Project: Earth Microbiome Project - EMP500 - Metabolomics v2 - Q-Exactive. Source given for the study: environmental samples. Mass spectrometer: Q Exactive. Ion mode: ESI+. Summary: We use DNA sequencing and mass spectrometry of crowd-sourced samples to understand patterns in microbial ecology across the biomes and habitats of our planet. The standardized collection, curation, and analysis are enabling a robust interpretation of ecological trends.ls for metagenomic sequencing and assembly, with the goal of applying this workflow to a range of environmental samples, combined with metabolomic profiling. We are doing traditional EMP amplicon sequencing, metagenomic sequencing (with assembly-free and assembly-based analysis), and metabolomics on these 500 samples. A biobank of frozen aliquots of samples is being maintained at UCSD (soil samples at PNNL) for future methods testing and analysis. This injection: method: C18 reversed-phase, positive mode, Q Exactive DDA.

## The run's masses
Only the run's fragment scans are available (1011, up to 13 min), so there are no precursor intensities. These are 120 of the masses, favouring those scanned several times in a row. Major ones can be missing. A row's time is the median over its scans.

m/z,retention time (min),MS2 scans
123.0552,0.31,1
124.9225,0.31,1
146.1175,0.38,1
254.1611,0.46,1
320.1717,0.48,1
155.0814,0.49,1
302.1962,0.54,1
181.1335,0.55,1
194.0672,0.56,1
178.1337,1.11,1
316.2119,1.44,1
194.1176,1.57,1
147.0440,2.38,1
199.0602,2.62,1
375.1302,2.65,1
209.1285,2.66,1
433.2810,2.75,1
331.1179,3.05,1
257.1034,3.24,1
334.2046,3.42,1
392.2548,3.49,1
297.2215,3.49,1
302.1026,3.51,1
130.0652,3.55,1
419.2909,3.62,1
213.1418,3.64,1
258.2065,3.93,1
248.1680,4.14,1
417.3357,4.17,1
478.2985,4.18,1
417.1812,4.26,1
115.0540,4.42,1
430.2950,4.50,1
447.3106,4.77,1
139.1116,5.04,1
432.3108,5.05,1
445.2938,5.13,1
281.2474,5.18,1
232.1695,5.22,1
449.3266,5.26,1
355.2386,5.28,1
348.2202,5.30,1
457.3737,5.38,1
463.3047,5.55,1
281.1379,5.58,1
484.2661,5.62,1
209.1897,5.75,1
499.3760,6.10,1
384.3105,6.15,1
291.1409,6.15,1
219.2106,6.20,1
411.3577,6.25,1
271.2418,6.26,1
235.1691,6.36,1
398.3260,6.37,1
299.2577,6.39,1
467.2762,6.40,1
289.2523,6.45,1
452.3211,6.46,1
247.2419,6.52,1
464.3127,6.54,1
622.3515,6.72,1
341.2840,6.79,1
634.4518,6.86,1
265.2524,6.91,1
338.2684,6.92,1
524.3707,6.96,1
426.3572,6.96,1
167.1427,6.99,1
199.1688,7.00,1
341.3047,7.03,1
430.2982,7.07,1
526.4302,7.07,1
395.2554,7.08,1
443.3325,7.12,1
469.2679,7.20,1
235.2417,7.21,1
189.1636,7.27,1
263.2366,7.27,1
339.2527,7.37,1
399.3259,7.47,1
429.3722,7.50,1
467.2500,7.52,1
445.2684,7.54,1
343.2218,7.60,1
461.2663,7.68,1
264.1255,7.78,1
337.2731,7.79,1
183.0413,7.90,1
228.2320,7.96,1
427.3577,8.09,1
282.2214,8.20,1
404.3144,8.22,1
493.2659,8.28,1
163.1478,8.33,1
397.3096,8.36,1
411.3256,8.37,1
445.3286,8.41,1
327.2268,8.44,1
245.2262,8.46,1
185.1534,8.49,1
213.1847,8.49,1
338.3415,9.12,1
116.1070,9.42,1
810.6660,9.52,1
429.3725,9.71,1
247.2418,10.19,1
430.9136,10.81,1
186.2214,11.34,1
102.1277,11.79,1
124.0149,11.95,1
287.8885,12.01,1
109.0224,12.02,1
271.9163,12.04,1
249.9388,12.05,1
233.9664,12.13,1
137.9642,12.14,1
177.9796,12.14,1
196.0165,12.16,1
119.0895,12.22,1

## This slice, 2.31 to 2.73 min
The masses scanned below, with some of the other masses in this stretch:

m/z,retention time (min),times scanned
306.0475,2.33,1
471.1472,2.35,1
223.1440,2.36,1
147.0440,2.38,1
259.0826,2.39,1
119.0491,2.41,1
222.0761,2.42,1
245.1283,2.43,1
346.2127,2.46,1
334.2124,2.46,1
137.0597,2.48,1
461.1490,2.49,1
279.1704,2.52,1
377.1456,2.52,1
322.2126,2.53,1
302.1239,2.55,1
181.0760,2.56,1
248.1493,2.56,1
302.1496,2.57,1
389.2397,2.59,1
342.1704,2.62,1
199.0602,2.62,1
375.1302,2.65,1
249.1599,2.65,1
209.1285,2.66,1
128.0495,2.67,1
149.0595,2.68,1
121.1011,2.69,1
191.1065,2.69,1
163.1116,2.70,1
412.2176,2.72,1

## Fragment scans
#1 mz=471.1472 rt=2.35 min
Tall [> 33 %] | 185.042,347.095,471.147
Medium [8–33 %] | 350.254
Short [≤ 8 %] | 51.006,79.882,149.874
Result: Ion formula probably C19H28NaO12+. Confidence 0.87.
Fragment ions:
- 185.042 C6H10NaO5+
- 347.095 C12H20NaO10+
- 471.147 C19H28NaO12+ precursor
Ranked candidates for C19H28O12 [M+Na]+:
- 22% COc1ccc(OC2OC(CO)C(OC3OC(CO)C(O)C(O)C3O)C(O)C2O)cc1
- 19% COc1ccccc1OC1OC(CO)C(OC2OC(CO)C(O)C(O)C2O)C(O)C1O
- 11% COc1ccccc1OC1OC(COC2OC(CO)C(O)C(O)C2O)C(O)C(O)C1O
- 48% none of these

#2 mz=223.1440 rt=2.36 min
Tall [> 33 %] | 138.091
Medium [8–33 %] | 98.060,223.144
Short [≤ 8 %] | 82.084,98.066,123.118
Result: The ion is C12H19N2O2+. Confidence 0.98.
Fragment ions:
- 98.060 C5H8NO+
- 138.091 C8H12NO+
- 223.144 C12H19N2O2+ precursor

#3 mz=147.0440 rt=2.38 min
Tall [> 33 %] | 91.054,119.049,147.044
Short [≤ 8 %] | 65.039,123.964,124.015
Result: The ion is C9H7O2+. Possibly formed in the source. Confidence 1.00.
Fragment ions:
- 91.054 C7H7+
- 119.049 C8H7O+
- 147.044 C9H7O2+ precursor

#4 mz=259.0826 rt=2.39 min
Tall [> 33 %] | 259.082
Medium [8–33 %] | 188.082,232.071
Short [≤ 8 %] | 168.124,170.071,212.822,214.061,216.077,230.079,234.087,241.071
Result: C12H11N4O3+; most likely C12H10N4O3 as [M+H]+. No structure assigned. Confidence 0.98. Class: Pteridines and derivatives.
Fragment ions:
- 170.071 C10H8N3+
- 188.082 C10H10N3O+
- 214.061 C11H8N3O2+
- 216.077 C11H10N3O2+
- 232.071 C11H10N3O3+
- 259.082 C12H11N4O3+ precursor
Ranked candidates for C12H10N4O3 [M+H]+:
- 10% 8-methoxy-7-methyl-1H-benzo[g]pteridine-2,4-dione, COc1cc2nc3[nH]c(=O)[nH]c(=O)c3nc2cc1C
- 7% 11-hydroxylumichrome, Cc1cc2nc3[nH]c(=O)[nH]c(=O)c3nc2cc1CO
- 83% none of these

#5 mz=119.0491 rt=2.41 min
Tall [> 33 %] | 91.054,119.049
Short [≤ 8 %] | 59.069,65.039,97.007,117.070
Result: The ion is C8H7O+. Confidence 0.99.
Fragment ions:
- 65.039 C5H5+
- 91.054 C7H7+
- 119.049 C8H7O+ precursor

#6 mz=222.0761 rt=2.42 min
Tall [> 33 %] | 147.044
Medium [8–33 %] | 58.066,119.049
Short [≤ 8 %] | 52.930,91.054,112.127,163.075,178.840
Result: The ion is C11H12NO4+. Confidence 1.00.
Fragment ions:
- 58.066 C3H8N+
- 91.054 C7H7+
- 119.049 C8H7O+
- 147.044 C9H7O2+
- 163.075 C10H11O2+

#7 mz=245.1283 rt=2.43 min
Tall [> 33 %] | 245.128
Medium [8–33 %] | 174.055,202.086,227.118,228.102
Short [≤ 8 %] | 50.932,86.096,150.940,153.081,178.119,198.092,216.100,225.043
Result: C14H17N2O2+; most likely C14H16N2O2 as [M+H]+. No structure assigned. Confidence 0.83.
Fragment ions:
- 86.096 C5H12N+
- 174.055 C10H8NO2+
- 198.092 C13H12NO+
- 202.086 C12H12NO2+
- 227.118 C14H15N2O+
- 228.102 C14H14NO2+
- 245.128 C14H17N2O2+ precursor

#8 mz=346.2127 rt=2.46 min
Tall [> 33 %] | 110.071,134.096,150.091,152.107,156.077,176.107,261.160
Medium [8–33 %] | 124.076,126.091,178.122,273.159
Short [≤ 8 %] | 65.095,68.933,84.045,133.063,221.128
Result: The ion is C19H28N3O3+. This scan alone may not settle the call. Confidence 0.90.
Fragment ions:
- 84.045 C4H6NO+
- 110.071 C5H8N3+
- 124.076 C7H10NO+
- 126.091 C7H12NO+
- 134.096 C9H12N+
- 150.091 C9H12NO+
- 152.107 C9H14NO+
- 156.077 C6H10N3O2+
- 176.107 C11H14NO+
- 178.122 C11H16NO+
- 221.128 C12H17N2O2+
- 261.160 C15H21N2O2+
- 273.159 C16H21N2O2+

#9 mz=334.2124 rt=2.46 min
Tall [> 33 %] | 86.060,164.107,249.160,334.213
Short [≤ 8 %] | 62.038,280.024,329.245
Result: C18H28N3O3+; most likely C18H27N3O3 as [M+H]+. No structure assigned. Confidence 0.82.
Fragment ions:
- 86.060 C4H8NO+
- 164.107 C10H14NO+
- 249.160 C14H21N2O2+
- 334.213 C18H28N3O3+ precursor

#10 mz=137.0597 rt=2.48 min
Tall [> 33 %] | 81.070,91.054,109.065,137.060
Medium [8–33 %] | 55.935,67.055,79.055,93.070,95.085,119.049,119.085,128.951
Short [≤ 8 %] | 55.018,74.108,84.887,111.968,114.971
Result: The ion is C8H9O2+. Confidence 1.00.
Fragment ions:
- 55.018 C3H3O+
- 67.055 C5H7+
- 79.055 C6H7+
- 81.070 C6H9+
- 91.054 C7H7+
- 93.070 C7H9+
- 109.065 C7H9O+
- 119.049 C8H7O+
- 137.060 C8H9O2+ precursor

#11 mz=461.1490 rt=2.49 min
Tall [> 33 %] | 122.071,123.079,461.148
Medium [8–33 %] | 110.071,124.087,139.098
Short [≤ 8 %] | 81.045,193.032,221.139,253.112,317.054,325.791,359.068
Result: Formula candidates: C21H25N4O6S+ 0.18. Low-mass fragments fit 139.098 C6H11N4+, 124.087 C6H10N3+, 122.071 C6H8N3+, 110.071 C5H8N3+.

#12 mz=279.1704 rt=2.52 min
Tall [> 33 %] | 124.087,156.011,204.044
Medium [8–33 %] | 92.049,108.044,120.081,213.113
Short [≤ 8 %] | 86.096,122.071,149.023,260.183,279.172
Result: Ion formula probably C15H23N2O3+.

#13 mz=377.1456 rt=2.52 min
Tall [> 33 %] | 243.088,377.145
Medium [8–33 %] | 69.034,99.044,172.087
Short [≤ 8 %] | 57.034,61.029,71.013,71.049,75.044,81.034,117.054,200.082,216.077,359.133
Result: C17H20N4O6, seen as [M+H]+. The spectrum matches Riboflavin, Cc1cc2nc3c(=O)[nH]c(=O)nc-3n(CC(O)C(O)C(O)CO)c2cc1C (MSI level 2). Isomers are not excluded. Compound class: Pteridines and derivatives.
Fragment ions:
- 57.034 C3H5O+
- 61.029 C2H5O2+
- 69.034 C4H5O+
- 71.013 C3H3O2+
- 71.049 C4H7O+
- 75.044 C3H7O2+
- 81.034 C5H5O+
- 99.044 C5H7O2+
- 117.054 C5H9O3+
- 172.087 C10H10N3+
- 200.082 C11H10N3O+
- 216.077 C11H10N3O2+
- 243.088 C12H11N4O2+ (piece *n1c2nc(=O)[nH]c(=O)c-2nc2cc(C)c(C)cc21)
- 377.145 C17H21N4O6+ precursor

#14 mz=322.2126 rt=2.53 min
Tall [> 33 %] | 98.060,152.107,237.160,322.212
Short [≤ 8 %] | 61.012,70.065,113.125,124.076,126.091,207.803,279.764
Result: C17H28N3O3+; most likely C17H27N3O3 as [M+H]+. No structure assigned. Confidence 0.73.
Fragment ions:
- 70.065 C4H8N+
- 98.060 C5H8NO+
- 124.076 C7H10NO+
- 152.107 C9H14NO+
- 237.160 C13H21N2O2+
- 322.212 C17H28N3O3+ precursor

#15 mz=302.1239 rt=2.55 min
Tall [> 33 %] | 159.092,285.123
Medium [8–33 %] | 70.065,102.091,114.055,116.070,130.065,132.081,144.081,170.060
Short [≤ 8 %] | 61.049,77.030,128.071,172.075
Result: Low-mass fragments fit 159.092 C10H11N2+, 132.081 C9H10N+, 128.071 C6H10NO2+, 116.070 C5H10NO2+, 114.055 C5H8NO2+, 102.091 C5H12NO+, 70.065 C4H8N+.

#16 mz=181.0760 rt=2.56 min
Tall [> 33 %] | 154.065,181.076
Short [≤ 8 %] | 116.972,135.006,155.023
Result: [M+H]+ of C12H8N2, probably 1,10-Phenanthroline, c1cnc2c(c1)ccc1cccnc12. Confidence 0.86.
Fragment ions:
- 154.065 C11H8N+
- 181.076 C12H9N2+ precursor
Ranked candidates for C12H8N2 [M+H]+:
- 86% 1,10-Phenanthroline, c1cnc2c(c1)ccc1cccnc12
- 4% C=C1c2cccnc2-c2ncccc21
- 10% none of these

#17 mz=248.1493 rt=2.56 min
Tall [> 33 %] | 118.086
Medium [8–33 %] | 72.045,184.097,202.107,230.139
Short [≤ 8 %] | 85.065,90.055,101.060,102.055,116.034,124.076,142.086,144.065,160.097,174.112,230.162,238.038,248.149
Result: [M+H]+ of C11H21NO5, probably CCOC(=O)CCNC(=O)C(O)C(C)(C)CO. Confidence 0.74. Class: Carboxylic acids and derivatives.
Fragment ions:
- 72.045 C3H6NO+
- 85.065 C5H9O+
- 116.034 C4H6NO3+
- 118.086 C5H12NO2+ (piece *NCCC(=O)OCC)
- 124.076 C7H10NO+
- 184.097 C9H14NO3+
- 202.107 C9H16NO4+
- 230.139 C11H20NO4+
- 248.149 C11H22NO5+ precursor
Ranked candidates for C11H21NO5 [M+H]+:
- 74% CCOC(=O)CCNC(=O)C(O)C(C)(C)CO
- 26% none of these

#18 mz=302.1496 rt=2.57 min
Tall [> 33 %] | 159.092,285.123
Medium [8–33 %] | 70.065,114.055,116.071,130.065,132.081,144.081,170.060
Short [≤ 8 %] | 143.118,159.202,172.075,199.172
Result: trp-pro, NC(Cc1c[nH]c2ccccc12)C(=O)N1CCCC1C(=O)O or a close isomer (C16H19N3O3, [M+H]+). Confidence 0.93. Class: Carboxylic acids and derivatives.
Fragment ions:
- 70.065 C4H8N+
- 114.055 C5H8NO2+
- 116.071 C5H10NO2+
- 130.065 C9H8N+
- 132.081 C9H10N+
- 143.118 C7H15N2O+
- 144.081 C10H10N+
- 159.092 C10H11N2+
- 170.060 C11H8NO+
- 172.075 C11H10NO+
- 285.123 C16H17N2O3+

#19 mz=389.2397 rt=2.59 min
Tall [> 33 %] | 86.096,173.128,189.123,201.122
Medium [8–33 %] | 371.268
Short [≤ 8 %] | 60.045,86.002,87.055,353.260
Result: C17H33N4O6+; most likely C17H32N4O6 as [M+H]+. No structure assigned. Confidence 0.98. Class: Polypeptides.
Fragment ions:
- 60.045 C2H6NO+
- 86.096 C5H12N+
- 87.055 C3H7N2O+
- 173.128 C8H17N2O2+
- 189.123 C8H17N2O3+
- 201.122 C9H17N2O3+
Ranked candidates for C17H32N4O6 [M+H]+:
- 12% CC(C)CC(NC(=O)C(N)CO)C(=O)NC(CC(C)C)C(=O)NCC(=O)O (in silico)
- 3% CCC(C)C(NC(=O)C(N)CO)C(=O)NC(CC(C)C)C(=O)NCC(=O)O (in silico)
- 85% none of these

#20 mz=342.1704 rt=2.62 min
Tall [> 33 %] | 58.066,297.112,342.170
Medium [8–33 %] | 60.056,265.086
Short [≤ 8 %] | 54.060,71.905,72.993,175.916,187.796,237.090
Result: The ion is C20H24NO4+. Confidence 1.00. Class: Aporphines.
Fragment ions:
- 58.066 C3H8N+
- 237.090 C16H13O2+
- 265.086 C17H13O3+
- 297.112 C18H17O4+
- 342.170 C20H24NO4+ precursor

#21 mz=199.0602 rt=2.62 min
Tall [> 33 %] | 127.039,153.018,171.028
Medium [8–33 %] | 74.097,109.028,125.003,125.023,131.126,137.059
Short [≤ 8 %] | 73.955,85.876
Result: Best structure, with high confidence: Ethyl gallate, CCOC(=O)c1cc(O)c(O)c(O)c1 (C9H10O5, [M+H]+). Confidence 0.92. Class: Benzene and substituted derivatives.
Fragment ions:
- 109.028 C6H5O2+
- 125.023 C6H5O3+ (piece *c1cc(O)c(O)c(O)c1)
- 127.039 C6H7O3+ (piece *c1cc(O)c(O)c(O)c1)
- 137.059 C8H9O2+
- 153.018 C7H5O4+
- 171.028 C7H7O5+
Ranked candidates for C9H10O5 [M+H]+:
- 92% Ethyl gallate, CCOC(=O)c1cc(O)c(O)c(O)c1
- 8% none of these

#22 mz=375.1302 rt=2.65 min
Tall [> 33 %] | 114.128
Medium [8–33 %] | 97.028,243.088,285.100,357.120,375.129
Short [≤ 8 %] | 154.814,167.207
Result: Ion formula probably C17H19N4O6+. This scan alone may not settle the call.

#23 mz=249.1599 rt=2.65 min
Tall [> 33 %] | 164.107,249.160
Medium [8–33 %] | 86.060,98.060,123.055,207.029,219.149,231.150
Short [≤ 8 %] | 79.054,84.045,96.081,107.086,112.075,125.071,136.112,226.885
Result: C14H21N2O2+; most likely C14H20N2O2 as [M+H]+. No structure assigned. Confidence 0.80.
Fragment ions:
- 86.060 C4H8NO+
- 98.060 C5H8NO+
- 123.055 C6H7N2O+
- 125.071 C6H9N2O+
- 164.107 C10H14NO+
- 219.149 C13H19N2O+
- 231.150 C14H19N2O+
- 249.160 C14H21N2O2+ precursor

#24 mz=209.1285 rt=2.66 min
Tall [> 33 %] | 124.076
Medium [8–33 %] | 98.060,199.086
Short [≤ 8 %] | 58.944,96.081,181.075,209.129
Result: The ion is C11H17N2O2+. Confidence 0.98.
Fragment ions:
- 96.081 C6H10N+
- 98.060 C5H8NO+
- 124.076 C7H10NO+
- 209.129 C11H17N2O2+ precursor

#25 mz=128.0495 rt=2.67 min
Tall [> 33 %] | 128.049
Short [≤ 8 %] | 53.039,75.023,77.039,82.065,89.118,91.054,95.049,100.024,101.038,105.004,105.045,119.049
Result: Ion formula probably C9H6N+. This ion alone may not settle the call.

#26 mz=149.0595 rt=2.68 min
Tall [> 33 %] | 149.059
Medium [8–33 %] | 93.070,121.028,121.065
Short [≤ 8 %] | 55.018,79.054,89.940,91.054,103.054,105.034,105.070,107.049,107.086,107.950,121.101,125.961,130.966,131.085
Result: The ion is C9H9O2+. Confidence 1.00.
Fragment ions:
- 55.018 C3H3O+
- 79.054 C6H7+
- 91.054 C7H7+
- 93.070 C7H9+
- 103.054 C8H7+
- 105.034 C7H5O+
- 105.070 C8H9+
- 107.049 C7H7O+
- 121.028 C7H5O2+
- 121.065 C8H9O+
- 149.059 C9H9O2+ precursor

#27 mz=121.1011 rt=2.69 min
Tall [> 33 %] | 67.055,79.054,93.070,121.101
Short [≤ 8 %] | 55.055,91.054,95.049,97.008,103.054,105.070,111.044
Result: The ion is C9H13+. Confidence 1.00.
Fragment ions:
- 55.055 C4H7+
- 67.055 C5H7+
- 79.054 C6H7+
- 91.054 C7H7+
- 93.070 C7H9+
- 121.101 C9H13+ precursor

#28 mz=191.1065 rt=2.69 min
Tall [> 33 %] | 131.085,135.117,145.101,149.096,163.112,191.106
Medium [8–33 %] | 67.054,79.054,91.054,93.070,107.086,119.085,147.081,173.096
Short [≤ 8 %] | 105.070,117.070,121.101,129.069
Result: The ion is C12H15O2+. Confidence 1.00.
Fragment ions:
- 67.054 C5H7+
- 79.054 C6H7+
- 91.054 C7H7+
- 93.070 C7H9+
- 105.070 C8H9+
- 107.086 C8H11+
- 117.070 C9H9+
- 119.085 C9H11+
- 121.101 C9H13+
- 129.069 C10H9+
- 131.085 C10H11+
- 135.117 C10H15+
- 145.101 C11H13+
- 147.081 C10H11O+
- 149.096 C10H13O+
- 163.112 C11H15O+
- 173.096 C12H13O+
- 191.106 C12H15O2+ precursor

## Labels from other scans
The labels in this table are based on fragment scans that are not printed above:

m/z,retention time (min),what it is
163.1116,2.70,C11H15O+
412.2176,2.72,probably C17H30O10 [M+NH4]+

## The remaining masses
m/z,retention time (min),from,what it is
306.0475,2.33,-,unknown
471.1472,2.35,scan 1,tentatively C19H28NaO12+
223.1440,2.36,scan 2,C12H19N2O2+
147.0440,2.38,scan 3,C9H7O2+
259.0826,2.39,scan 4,probably C12H10N4O3 [M+H]+
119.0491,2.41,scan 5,C8H7O+
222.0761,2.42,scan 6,C11H12NO4+
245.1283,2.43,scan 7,probably C14H16N2O2 [M+H]+
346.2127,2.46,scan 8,probably C19H28N3O3+
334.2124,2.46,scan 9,probably C18H27N3O3 [M+H]+
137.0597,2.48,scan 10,C8H9O2+
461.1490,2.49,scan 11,unknown
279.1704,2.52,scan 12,tentatively C15H23N2O3+
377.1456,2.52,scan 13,"putatively Riboflavin, C17H20N4O6 [M+H]+"
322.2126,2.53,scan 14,probably C17H27N3O3 [M+H]+
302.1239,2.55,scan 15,unknown
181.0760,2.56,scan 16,"likely 1,10-Phenanthroline, C12H8N2 [M+H]+, usually a lab contaminant"
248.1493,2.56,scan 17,"likely CCOC(=O)CCNC(=O)C(O)C(C)(C)CO, C11H21NO5 [M+H]+"
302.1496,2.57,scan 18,"trp-pro or an isomer, C16H19N3O3 [M+H]+"
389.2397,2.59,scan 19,probably C17H32N4O6 [M+H]+
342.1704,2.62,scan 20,C20H24NO4+
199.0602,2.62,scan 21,"Ethyl gallate, C9H10O5 [M+H]+"
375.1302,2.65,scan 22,tentatively C17H19N4O6+
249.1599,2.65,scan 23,probably C14H20N2O2 [M+H]+
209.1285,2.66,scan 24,C11H17N2O2+
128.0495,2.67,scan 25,tentatively C9H6N+
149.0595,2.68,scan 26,C9H9O2+
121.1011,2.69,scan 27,C9H13+
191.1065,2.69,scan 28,C12H15O2+